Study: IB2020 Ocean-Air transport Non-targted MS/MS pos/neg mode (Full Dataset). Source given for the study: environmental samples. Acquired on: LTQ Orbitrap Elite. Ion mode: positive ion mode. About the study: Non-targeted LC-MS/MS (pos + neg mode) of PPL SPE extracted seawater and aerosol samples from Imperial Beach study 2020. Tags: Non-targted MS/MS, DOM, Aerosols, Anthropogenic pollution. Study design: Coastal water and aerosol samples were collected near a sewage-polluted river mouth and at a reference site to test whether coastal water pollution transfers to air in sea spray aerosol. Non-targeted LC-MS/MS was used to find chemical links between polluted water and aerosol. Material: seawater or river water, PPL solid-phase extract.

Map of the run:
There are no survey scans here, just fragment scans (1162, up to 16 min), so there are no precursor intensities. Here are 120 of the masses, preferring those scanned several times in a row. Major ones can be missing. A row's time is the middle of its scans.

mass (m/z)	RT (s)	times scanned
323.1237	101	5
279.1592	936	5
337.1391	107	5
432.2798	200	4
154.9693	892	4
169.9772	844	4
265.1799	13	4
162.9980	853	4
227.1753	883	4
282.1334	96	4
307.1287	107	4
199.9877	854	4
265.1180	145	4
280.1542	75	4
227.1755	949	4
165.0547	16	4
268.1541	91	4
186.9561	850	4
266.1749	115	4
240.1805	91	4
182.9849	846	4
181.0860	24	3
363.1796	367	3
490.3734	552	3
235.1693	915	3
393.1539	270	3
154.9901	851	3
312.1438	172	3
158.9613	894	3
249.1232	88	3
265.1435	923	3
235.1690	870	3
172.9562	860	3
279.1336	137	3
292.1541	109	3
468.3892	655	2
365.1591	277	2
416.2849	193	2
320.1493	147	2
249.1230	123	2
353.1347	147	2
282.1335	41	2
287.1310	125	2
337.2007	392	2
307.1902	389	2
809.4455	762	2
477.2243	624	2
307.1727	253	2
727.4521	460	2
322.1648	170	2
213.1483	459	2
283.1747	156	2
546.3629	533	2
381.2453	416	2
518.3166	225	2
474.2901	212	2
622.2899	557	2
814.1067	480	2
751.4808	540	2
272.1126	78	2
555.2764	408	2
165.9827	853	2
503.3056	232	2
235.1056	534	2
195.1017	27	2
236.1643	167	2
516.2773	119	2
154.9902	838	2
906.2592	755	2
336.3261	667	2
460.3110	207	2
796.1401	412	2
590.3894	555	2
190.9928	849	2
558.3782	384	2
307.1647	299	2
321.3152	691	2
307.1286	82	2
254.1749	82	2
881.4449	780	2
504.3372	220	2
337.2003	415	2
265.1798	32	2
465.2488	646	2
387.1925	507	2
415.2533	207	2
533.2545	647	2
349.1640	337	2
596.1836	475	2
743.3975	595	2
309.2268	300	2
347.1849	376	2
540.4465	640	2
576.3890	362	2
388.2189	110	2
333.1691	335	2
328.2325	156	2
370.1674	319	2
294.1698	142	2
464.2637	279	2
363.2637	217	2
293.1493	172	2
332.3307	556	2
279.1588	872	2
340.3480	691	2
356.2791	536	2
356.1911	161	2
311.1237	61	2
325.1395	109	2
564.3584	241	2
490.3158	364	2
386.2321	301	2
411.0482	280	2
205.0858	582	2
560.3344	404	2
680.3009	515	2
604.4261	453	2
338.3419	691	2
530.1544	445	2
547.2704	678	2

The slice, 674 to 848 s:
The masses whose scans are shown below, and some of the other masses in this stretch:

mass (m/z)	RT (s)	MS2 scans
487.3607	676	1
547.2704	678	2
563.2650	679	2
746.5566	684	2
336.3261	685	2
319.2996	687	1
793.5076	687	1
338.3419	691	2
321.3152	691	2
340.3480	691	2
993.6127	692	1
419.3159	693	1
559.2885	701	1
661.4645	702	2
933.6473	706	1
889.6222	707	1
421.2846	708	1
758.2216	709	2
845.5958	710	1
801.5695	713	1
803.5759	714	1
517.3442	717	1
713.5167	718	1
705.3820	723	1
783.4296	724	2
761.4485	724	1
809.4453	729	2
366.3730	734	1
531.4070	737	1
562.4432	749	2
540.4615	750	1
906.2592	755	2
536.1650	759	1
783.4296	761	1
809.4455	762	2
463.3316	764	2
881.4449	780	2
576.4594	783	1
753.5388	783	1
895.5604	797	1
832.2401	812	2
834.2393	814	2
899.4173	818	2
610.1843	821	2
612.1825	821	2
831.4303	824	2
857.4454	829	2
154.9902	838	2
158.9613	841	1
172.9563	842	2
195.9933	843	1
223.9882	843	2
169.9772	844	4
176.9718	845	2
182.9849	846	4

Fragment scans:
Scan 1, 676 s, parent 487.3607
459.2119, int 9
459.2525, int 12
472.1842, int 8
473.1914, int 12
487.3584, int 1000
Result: Tentative composition C25H52NaO7+. Another ion of the same compound would help confirm this.

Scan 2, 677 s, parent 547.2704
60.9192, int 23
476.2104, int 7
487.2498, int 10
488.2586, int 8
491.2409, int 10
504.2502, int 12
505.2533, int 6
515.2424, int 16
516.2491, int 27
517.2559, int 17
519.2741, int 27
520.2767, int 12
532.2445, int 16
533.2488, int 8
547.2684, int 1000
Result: Tentative composition C34H35N4O3+.
Peaks:
- 547.2684 precursor
- 532.2445 C33H32N4O3+•
- 519.2741 C33H35N4O2+ loss of CO
- 517.2559 C33H33N4O2+ loss of CH2O
- 516.2491 C33H32N4O2+•
- 515.2424 C33H31N4O2+ loss of CH4O
- 491.2409 C31H31N4O2+ loss of C3H4O
- 476.2104 C34H26N3+
Candidates for C34H34N4O3 [M+H]+, with the chance of each:
- C=CC1=C(C)C2=NC1=CC1=NC(=CC3=C(C)C4=C(O)C5(OC)C(=O)CCC6C(=C5C4=N3)NC(=C2)C6C)C(CC)=C1C, p=0.45
- other, p=0.55

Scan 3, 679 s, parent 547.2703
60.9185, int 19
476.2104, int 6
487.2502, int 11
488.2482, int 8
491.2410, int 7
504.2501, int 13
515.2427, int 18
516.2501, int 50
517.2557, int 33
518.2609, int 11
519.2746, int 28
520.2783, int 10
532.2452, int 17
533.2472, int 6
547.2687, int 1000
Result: Tentative composition C34H35N4O3+.
Peaks:
- 547.2687 precursor
- 532.2452 C33H32N4O3+•
- 519.2746 C33H35N4O2+ loss of CO
- 516.2501 C33H32N4O2+•
- 515.2427 C33H31N4O2+ loss of CH4O
- 491.2410 C31H31N4O2+ loss of C3H4O
- 476.2104 C34H26N3+
Candidates for C34H34N4O3 [M+H]+, with the chance of each:
- C=CC1=C(C)C2=NC1=CC1=NC(=CC3=C(C)C4=C(O)C5(OC)C(=O)CCC6C(=C5C4=N3)NC(=C2)C6C)C(CC)=C1C, p=0.45
- other, p=0.55

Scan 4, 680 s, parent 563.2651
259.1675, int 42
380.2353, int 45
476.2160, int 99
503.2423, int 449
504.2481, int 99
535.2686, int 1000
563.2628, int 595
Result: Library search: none. No formula scored well. Neutral losses: CO to 535.2686, C2H4O2 to 503.2423.

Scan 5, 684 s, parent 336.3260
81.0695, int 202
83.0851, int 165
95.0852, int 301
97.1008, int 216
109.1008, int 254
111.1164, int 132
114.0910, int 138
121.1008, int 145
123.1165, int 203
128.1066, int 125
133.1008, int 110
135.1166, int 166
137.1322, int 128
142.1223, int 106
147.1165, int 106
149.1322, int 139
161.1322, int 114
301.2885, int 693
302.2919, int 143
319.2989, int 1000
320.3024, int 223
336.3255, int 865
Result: Tentatively the lipid FA 22:2 amide (C22H41NO, [M+H]+).
Peaks:
- 336.3255 precursor
- 319.2989 C22H39O+ loss of NH3
- 301.2885 C22H37+ loss of H2O + NH3
- 161.1322 C12H17+
- 149.1322 C11H17+ loss of C11H25NO
- 147.1165 C11H15+
- 142.1223 C8H16NO+ loss of C14H26
- 137.1322 C10H17+ loss of C12H25NO
- 135.1166 C10H15+
- 133.1008 C10H13+
- 128.1066 C7H14NO+
- 123.1165 C9H15+
- 121.1008 C9H13+
- 114.0910 C6H12NO+
- 111.1164 C8H15+
- 109.1008 C8H13+
- 97.1008 C7H13+
- 95.0852 C7H11+
- 83.0851 C6H11+
- 81.0695 C6H9+

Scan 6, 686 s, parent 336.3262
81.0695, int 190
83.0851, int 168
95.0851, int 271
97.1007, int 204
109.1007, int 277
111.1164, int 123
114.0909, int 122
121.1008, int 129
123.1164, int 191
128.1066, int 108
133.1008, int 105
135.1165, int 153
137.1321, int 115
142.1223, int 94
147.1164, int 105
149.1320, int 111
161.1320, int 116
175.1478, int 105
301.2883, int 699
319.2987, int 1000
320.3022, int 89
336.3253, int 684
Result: Tentatively the lipid FA 22:2 amide (C22H41NO, [M+H]+).
Peaks:
- 336.3253 precursor
- 319.2987 C22H39O+ loss of NH3
- 301.2883 C22H37+ loss of H2O + NH3
- 175.1478 C13H19+
- 161.1320 C12H17+
- 149.1320 C11H17+ loss of C11H25NO
- 147.1164 C11H15+
- 142.1223 C8H16NO+ loss of C14H26
- 137.1321 C10H17+ loss of C12H25NO
- 135.1165 C10H15+
- 133.1008 C10H13+
- 128.1066 C7H14NO+
- 123.1164 C9H15+
- 121.1008 C9H13+
- 114.0909 C6H12NO+
- 111.1164 C8H15+
- 109.1007 C8H13+
- 97.1007 C7H13+
- 95.0851 C7H11+
- 83.0851 C6H11+
- 81.0695 C6H9+

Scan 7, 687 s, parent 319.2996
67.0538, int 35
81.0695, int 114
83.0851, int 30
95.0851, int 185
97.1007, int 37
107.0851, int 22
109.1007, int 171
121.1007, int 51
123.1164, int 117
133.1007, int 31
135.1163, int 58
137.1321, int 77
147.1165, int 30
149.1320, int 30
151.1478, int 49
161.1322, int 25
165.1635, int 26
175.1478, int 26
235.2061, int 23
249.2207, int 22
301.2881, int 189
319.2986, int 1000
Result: Comes out with scan 5, and together they fit one molecule, C22H41NO, as [M+H]+ there and [M+H-NH3]+ here. So this ion is probably C22H39O+.
Peaks:
- 319.2986 precursor
- 301.2881 C22H37+ loss of H2O
- 175.1478 C13H19+ loss of C9H20O
- 165.1635 C12H21+ loss of C10H18O
- 161.1322 C12H17+ loss of C10H22O
- 151.1478 C11H19+ loss of C11H20O
- 149.1320 C11H17+ loss of C11H22O
- 147.1165 C11H15+ loss of C11H24O
- 137.1321 C10H17+ loss of C12H22O
- 135.1163 C10H15+ loss of C12H24O
- 133.1007 C10H13+ loss of C12H26O
- 123.1164 C9H15+ loss of C13H24O
- 121.1007 C9H13+ loss of C13H26O
- 109.1007 C8H13+
- 107.0851 C8H11+
- 97.1007 C7H13+
- 95.0851 C7H11+
- 83.0851 C6H11+
- 81.0695 C6H9+

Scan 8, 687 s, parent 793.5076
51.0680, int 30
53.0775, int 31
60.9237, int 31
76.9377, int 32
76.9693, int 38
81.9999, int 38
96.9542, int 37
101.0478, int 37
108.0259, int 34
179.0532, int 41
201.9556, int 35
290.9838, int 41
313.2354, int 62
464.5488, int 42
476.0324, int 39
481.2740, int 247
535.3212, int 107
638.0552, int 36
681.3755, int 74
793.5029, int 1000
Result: Tentative composition C42H74NaO12+. A better scan would help confirm this.

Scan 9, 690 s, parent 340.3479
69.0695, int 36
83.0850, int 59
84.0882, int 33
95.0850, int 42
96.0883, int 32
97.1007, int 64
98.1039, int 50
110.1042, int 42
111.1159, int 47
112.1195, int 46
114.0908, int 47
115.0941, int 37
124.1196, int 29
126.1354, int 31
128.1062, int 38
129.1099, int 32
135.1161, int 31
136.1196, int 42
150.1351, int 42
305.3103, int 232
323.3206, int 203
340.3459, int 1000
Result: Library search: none. No formula scored well. Neutral losses: NH3 to 323.3206, H2O + NH3 to 305.3103. Low-mass fragments fit 135.1161 C10H15+, 128.1062 C7H14NO+, 114.0908 C6H12NO+, 111.1159 C8H15+, 97.1007 C7H13+, 95.0850 C7H11+, 83.0850 C6H11+, 69.0695 C5H9+.

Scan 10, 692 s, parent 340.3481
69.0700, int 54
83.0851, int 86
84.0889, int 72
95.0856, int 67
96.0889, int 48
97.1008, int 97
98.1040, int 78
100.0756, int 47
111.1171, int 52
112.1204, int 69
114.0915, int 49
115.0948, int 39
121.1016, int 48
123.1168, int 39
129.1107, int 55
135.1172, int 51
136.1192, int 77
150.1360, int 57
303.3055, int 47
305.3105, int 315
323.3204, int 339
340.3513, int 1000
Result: The ion is C22H44NO+. What was isolated is the M+2 isotope of that ion.

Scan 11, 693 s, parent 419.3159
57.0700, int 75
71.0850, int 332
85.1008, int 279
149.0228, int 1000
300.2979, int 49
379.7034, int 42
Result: [M+H]+ of C26H42O4; probably Diisononyl phthalate, CC(C)CCCCCCOC(=O)c1ccccc1C(=O)OCCCCCCC(C)C or a near isomer. Class: Benzene and substituted derivatives. A better scan would help confirm this.
Peaks:
- 149.0228 C8H5O3+
- 85.1008 C6H13+
- 71.0850 C5H11+
- 57.0700 C4H9+
Candidates for C26H42O4 [M+H]+, with the chance of each:
- Diisononyl phthalate, CC(C)CCCCCCOC(=O)c1ccccc1C(=O)OCCCCCCC(C)C, p=0.40
- Dinonyl phthalate, CCCCCCCCCOC(=O)c1ccccc1C(=O)OCCCCCCCCC, p=0.07
- 2-(16-methylheptadecoxycarbonyl)benzoic acid, CC(C)CCCCCCCCCCCCCCCOC(=O)c1ccccc1C(=O)O, p=0.05
- Octyl decyl phthalate, CCCCCCCCCCOC(=O)c1ccccc1C(=O)OCCCCCCCC, p=0.04
- 2-(15-methylheptadecoxycarbonyl)benzoic acid, CCC(C)CCCCCCCCCCCCCCOC(=O)c1ccccc1C(=O)O, p=0.04
- other, p=0.40

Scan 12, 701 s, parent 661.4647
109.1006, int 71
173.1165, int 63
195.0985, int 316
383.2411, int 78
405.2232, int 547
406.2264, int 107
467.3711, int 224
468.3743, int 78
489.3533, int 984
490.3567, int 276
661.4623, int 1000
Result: Tentative composition C37H66NaO8+.
Peaks:
- 661.4623 precursor
- 489.3533 C28H50NaO5+ loss of C9H16O3
- 467.3711 C28H51O5+ loss of C9H15NaO3
- 405.2232 C21H34NaO6+
- 383.2411 C21H35O6+
- 195.0985 C9H16NaO3+
- 173.1165 C9H17O3+
- 109.1006 C8H13+

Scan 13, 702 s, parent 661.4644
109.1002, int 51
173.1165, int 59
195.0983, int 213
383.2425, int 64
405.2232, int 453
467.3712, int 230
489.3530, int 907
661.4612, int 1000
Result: Tentative composition C37H66NaO8+.
Peaks:
- 661.4612 precursor
- 489.3530 C28H50NaO5+ loss of C9H16O3
- 467.3712 C28H51O5+ loss of C9H15NaO3
- 405.2232 C21H34NaO6+
- 195.0983 C9H16NaO3+
- 173.1165 C9H17O3+
- 109.1002 C8H13+

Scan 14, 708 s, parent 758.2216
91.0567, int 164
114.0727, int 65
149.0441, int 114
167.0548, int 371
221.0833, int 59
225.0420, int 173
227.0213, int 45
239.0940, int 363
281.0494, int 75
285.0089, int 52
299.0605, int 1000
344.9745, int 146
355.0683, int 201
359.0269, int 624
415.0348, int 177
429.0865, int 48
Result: Reads as siloxane background ion.

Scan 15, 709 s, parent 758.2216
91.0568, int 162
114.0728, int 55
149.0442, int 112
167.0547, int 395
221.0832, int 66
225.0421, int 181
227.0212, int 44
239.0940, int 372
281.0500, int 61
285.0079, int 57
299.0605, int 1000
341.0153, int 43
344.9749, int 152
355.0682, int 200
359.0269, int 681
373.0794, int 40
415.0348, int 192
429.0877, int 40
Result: Reads as siloxane background ion.

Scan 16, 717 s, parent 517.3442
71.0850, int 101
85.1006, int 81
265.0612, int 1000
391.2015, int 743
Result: Tentative composition C31H50O4P+. Class: Organic phosphoric acids and derivatives.
Peaks:
- 391.2015 C22H32O4P+ loss of C9H18
- 265.0612 C13H14O4P+
- 85.1006 C6H13+
- 71.0850 C5H11+

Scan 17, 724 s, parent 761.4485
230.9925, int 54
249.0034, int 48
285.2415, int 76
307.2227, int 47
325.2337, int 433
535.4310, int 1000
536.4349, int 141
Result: Tentatively the lipid SQDG 28:0 (C37H70O12S, [M+Na]+).
Peaks:
- 535.4310 C31H60NaO5+
- 325.2337 C17H34NaO4+
- 307.2227 C17H32NaO3+
- 285.2415 C17H33O3+
- 249.0034 C6H10NaO7S+
- 230.9925 C6H8NaO6S+

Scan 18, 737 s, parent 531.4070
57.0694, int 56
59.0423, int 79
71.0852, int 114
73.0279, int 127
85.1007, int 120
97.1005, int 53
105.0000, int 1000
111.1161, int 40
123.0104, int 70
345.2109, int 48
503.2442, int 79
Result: [M+H]+ of C30H58O5S; probably CCCCCCCCCCCCOC(=O)CCSCCC(=O)OCCCCCCC(O)CCCCC or a near isomer. Class: Carboxylic acids and derivatives.
Peaks:
- 123.0104 C3H7O3S+
- 111.1161 C8H15+
- 105.0000 C3H5O2S+
- 97.1005 C7H13+
- 85.1007 C6H13+
- 73.0279 C3H5O2+
- 71.0852 C5H11+
- 57.0694 C4H9+

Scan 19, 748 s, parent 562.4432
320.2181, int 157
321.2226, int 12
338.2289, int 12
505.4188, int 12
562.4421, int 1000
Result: C32H61NNaO5+; most likely C32H61NO5 as [M+Na]+. No structure assigned. Class: Carboxylic acids and derivatives.
Peaks:
- 562.4421 precursor
- 505.4188 C30H58NaO4+ loss of C2H3NO
- 338.2289 C17H33NNaO4+
- 320.2181 C17H31NNaO3+

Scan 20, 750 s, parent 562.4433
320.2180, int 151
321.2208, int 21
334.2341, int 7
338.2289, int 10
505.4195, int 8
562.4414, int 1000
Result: C32H61NNaO5+; most likely C32H61NO5 as [M+Na]+. No structure assigned. Class: Carboxylic acids and derivatives.
Peaks:
- 562.4414 precursor
- 505.4195 C30H58NaO4+ loss of C2H3NO
- 338.2289 C17H33NNaO4+
- 334.2341 C18H33NNaO3+
- 320.2180 C17H31NNaO3+

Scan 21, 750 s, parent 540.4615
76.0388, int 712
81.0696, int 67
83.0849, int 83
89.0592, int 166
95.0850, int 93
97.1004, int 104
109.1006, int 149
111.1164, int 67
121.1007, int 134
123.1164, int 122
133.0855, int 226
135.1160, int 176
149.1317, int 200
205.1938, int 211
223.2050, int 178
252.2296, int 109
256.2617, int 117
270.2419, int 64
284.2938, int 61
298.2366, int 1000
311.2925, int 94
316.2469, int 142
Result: Comes out with scan 19, and the two masses fit one molecule, C32H61NO5, as [M+Na]+ there and [M+H]+ here. [M+H]+ of C32H61NO5; a weak lead is CC(C)CCCCCCCCCCCC(=O)OC(CCCCCCCCCC(C)C)CC(=O)NCC(=O)O or something close to it. Class: Carboxylic acids and derivatives.
Peaks:
- 316.2469 C17H34NO4+
- 311.2925 C20H39O2+
- 298.2366 C17H32NO3+
- 284.2938 C18H38NO+
- 270.2419 C16H32NO2+
- 256.2617 C16H34NO+
- 223.2050 C15H27O+
- 205.1938 C15H25+
- 149.1317 C11H17+
- 135.1160 C10H15+
- 123.1164 C9H15+
- 121.1007 C9H13+
- 111.1164 C8H15+
- 109.1006 C8H13+
- 97.1004 C7H13+
- 95.0850 C7H11+
- 83.0849 C6H11+
- 81.0696 C6H9+
- 76.0388 C2H6NO2+
Candidates for C32H61NO5 [M+H]+, with the chance of each:
- CC(C)CCCCCCCCCCCC(=O)OC(CCCCCCCCCC(C)C)CC(=O)NCC(=O)O, p=0.34
- 2-(8-pentadecanoyloxypentadecanoylamino)acetic acid, CCCCCCCCCCCCCCC(=O)OC(CCCCCCC)CCCCCCC(=O)NCC(=O)O, p=0.12
- other, p=0.54

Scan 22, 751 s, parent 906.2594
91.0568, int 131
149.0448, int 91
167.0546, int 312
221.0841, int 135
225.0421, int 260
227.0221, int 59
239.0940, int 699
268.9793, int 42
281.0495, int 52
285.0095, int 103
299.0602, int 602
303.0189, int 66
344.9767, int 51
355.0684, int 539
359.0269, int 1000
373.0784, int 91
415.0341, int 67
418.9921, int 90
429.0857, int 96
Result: Reads as siloxane background ion.

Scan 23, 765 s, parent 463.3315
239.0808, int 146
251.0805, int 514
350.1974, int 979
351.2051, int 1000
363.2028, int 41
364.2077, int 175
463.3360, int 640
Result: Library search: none. Tentative formulas, best first: C30H43N2O2+, score 0.95. The first would be C30H42N2O2 as [M+H]+. Assuming C30H43N2O2+: fragments: 351.2051 C22H27N2O2+, 251.0805 C15H11N2O2+, 239.0808 C14H11N2O2+.

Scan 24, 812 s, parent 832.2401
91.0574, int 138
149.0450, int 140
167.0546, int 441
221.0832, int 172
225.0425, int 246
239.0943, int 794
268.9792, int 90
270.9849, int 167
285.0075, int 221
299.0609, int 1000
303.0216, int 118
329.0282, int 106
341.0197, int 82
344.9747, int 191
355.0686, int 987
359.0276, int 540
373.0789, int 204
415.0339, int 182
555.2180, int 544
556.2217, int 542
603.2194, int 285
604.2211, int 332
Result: Reads as siloxane background ion.

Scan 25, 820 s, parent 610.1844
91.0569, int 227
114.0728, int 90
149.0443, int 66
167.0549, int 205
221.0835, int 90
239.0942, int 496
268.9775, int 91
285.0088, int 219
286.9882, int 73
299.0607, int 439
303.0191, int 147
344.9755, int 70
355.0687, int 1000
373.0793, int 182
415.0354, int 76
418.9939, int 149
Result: Reads as siloxane background ion.

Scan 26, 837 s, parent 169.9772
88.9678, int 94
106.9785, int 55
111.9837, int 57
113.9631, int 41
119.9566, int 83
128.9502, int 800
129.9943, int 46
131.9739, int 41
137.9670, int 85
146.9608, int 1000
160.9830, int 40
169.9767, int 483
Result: Reads as inorganic or metal-containing ion.

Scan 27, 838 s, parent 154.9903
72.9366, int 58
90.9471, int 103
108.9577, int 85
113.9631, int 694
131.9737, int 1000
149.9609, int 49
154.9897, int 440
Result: Reads as inorganic or metal-containing ion.

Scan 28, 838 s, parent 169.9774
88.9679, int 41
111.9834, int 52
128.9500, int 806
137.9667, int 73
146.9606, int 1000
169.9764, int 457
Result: Reads as inorganic or metal-containing ion.

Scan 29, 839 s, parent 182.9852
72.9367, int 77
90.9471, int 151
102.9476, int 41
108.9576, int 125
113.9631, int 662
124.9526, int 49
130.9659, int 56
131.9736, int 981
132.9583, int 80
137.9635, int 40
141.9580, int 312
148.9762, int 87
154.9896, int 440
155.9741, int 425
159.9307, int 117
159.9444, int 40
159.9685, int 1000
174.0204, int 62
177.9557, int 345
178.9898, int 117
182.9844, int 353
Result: Reads as inorganic or metal-containing ion.

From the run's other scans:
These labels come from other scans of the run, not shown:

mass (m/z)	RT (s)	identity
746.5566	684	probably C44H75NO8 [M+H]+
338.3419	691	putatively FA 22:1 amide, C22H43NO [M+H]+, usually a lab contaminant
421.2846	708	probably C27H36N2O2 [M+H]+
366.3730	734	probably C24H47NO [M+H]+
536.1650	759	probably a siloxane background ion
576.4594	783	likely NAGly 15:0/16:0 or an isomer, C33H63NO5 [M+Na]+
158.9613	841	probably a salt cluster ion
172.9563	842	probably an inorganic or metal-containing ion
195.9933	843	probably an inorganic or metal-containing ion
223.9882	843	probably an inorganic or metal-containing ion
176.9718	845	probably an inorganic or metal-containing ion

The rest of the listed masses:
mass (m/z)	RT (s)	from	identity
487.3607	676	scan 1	tentatively C25H52NaO7+
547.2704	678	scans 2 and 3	tentatively C34H35N4O3+
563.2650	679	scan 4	not assigned
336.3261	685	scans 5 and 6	tentatively FA 22:2 amide, C22H41NO [M+H]+, usually a lab contaminant
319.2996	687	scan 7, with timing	probably [M+H-NH3]+ of the molecule that gives 336.3261 (tentatively FA 22:2 amide), usually a lab contaminant
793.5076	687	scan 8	tentatively C42H74NaO12+
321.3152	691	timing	probably [M+H-NH3]+ of the molecule that gives 338.3419 (putatively FA 22:1 amide), usually a lab contaminant
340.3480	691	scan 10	perhaps an isotope peak of C22H44NO+
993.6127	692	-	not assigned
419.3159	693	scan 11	likely Diisononyl phthalate or an isomer, C26H42O4 [M+H]+, usually a lab contaminant
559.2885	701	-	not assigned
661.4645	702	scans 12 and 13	tentatively C37H66NaO8+
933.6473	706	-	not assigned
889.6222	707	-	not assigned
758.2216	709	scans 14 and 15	probably a siloxane background ion
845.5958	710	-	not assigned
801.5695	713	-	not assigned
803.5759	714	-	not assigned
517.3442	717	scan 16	tentatively C31H50O4P+
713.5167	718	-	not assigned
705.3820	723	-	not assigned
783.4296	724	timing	probably [M+2Na-H]+ of the molecule that gives 761.4485 (tentatively SQDG 28:0)
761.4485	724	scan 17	tentatively SQDG 28:0, C37H70O12S [M+Na]+
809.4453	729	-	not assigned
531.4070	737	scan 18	likely CCCCCCCCCCCCOC(=O)CCSCCC(=O)OCCCCCCC(O)CCCCC or an isomer, C30H58O5S [M+H]+, usually a lab contaminant
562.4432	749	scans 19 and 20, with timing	probably [M+Na]+ of the molecule that gives 540.4615 (C32H61NO5)
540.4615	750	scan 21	tentatively CC(C)CCCCCCCCCCCC(=O)OC(CCCCCCCCCC(C)C)CC(=O)NCC(=O)O or an isomer, C32H61NO5 [M+H]+
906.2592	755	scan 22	probably a siloxane background ion
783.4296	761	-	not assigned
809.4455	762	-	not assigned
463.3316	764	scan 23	not assigned
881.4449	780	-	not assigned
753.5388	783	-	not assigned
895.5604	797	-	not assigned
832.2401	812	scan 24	probably a siloxane background ion
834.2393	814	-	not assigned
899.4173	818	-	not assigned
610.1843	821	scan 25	probably a siloxane background ion
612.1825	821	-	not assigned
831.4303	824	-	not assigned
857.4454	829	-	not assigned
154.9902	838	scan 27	probably an inorganic or metal-containing ion
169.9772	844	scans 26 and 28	probably an inorganic or metal-containing ion
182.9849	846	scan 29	probably an inorganic or metal-containing ion

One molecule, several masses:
- At 685 s, 2 masses probably come from one molecule, tentatively FA 22:2 amide (C22H41NO), usually a lab contaminant: 336.3261 [M+H]+ and 319.2996 [M+H-NH3]+.
- At 691 s, 2 masses probably come from one molecule, putatively FA 22:1 amide (C22H43NO), usually a lab contaminant: 338.3419 [M+H]+ and 321.3152 [M+H-NH3]+.
- At 724 s, 2 masses probably come from one molecule, tentatively SQDG 28:0 (C37H70O12S): 761.4485 [M+Na]+ and 783.4296 [M+2Na-H]+.
- At 750 s, 2 masses probably come from one molecule, tentatively CC(C)CCCCCCCCCCCC(=O)OC(CCCCCCCCCC(C)C)CC(=O)NCC(=O)O or an isomer (C32H61NO5): 540.4615 [M+H]+ and 562.4432 [M+Na]+.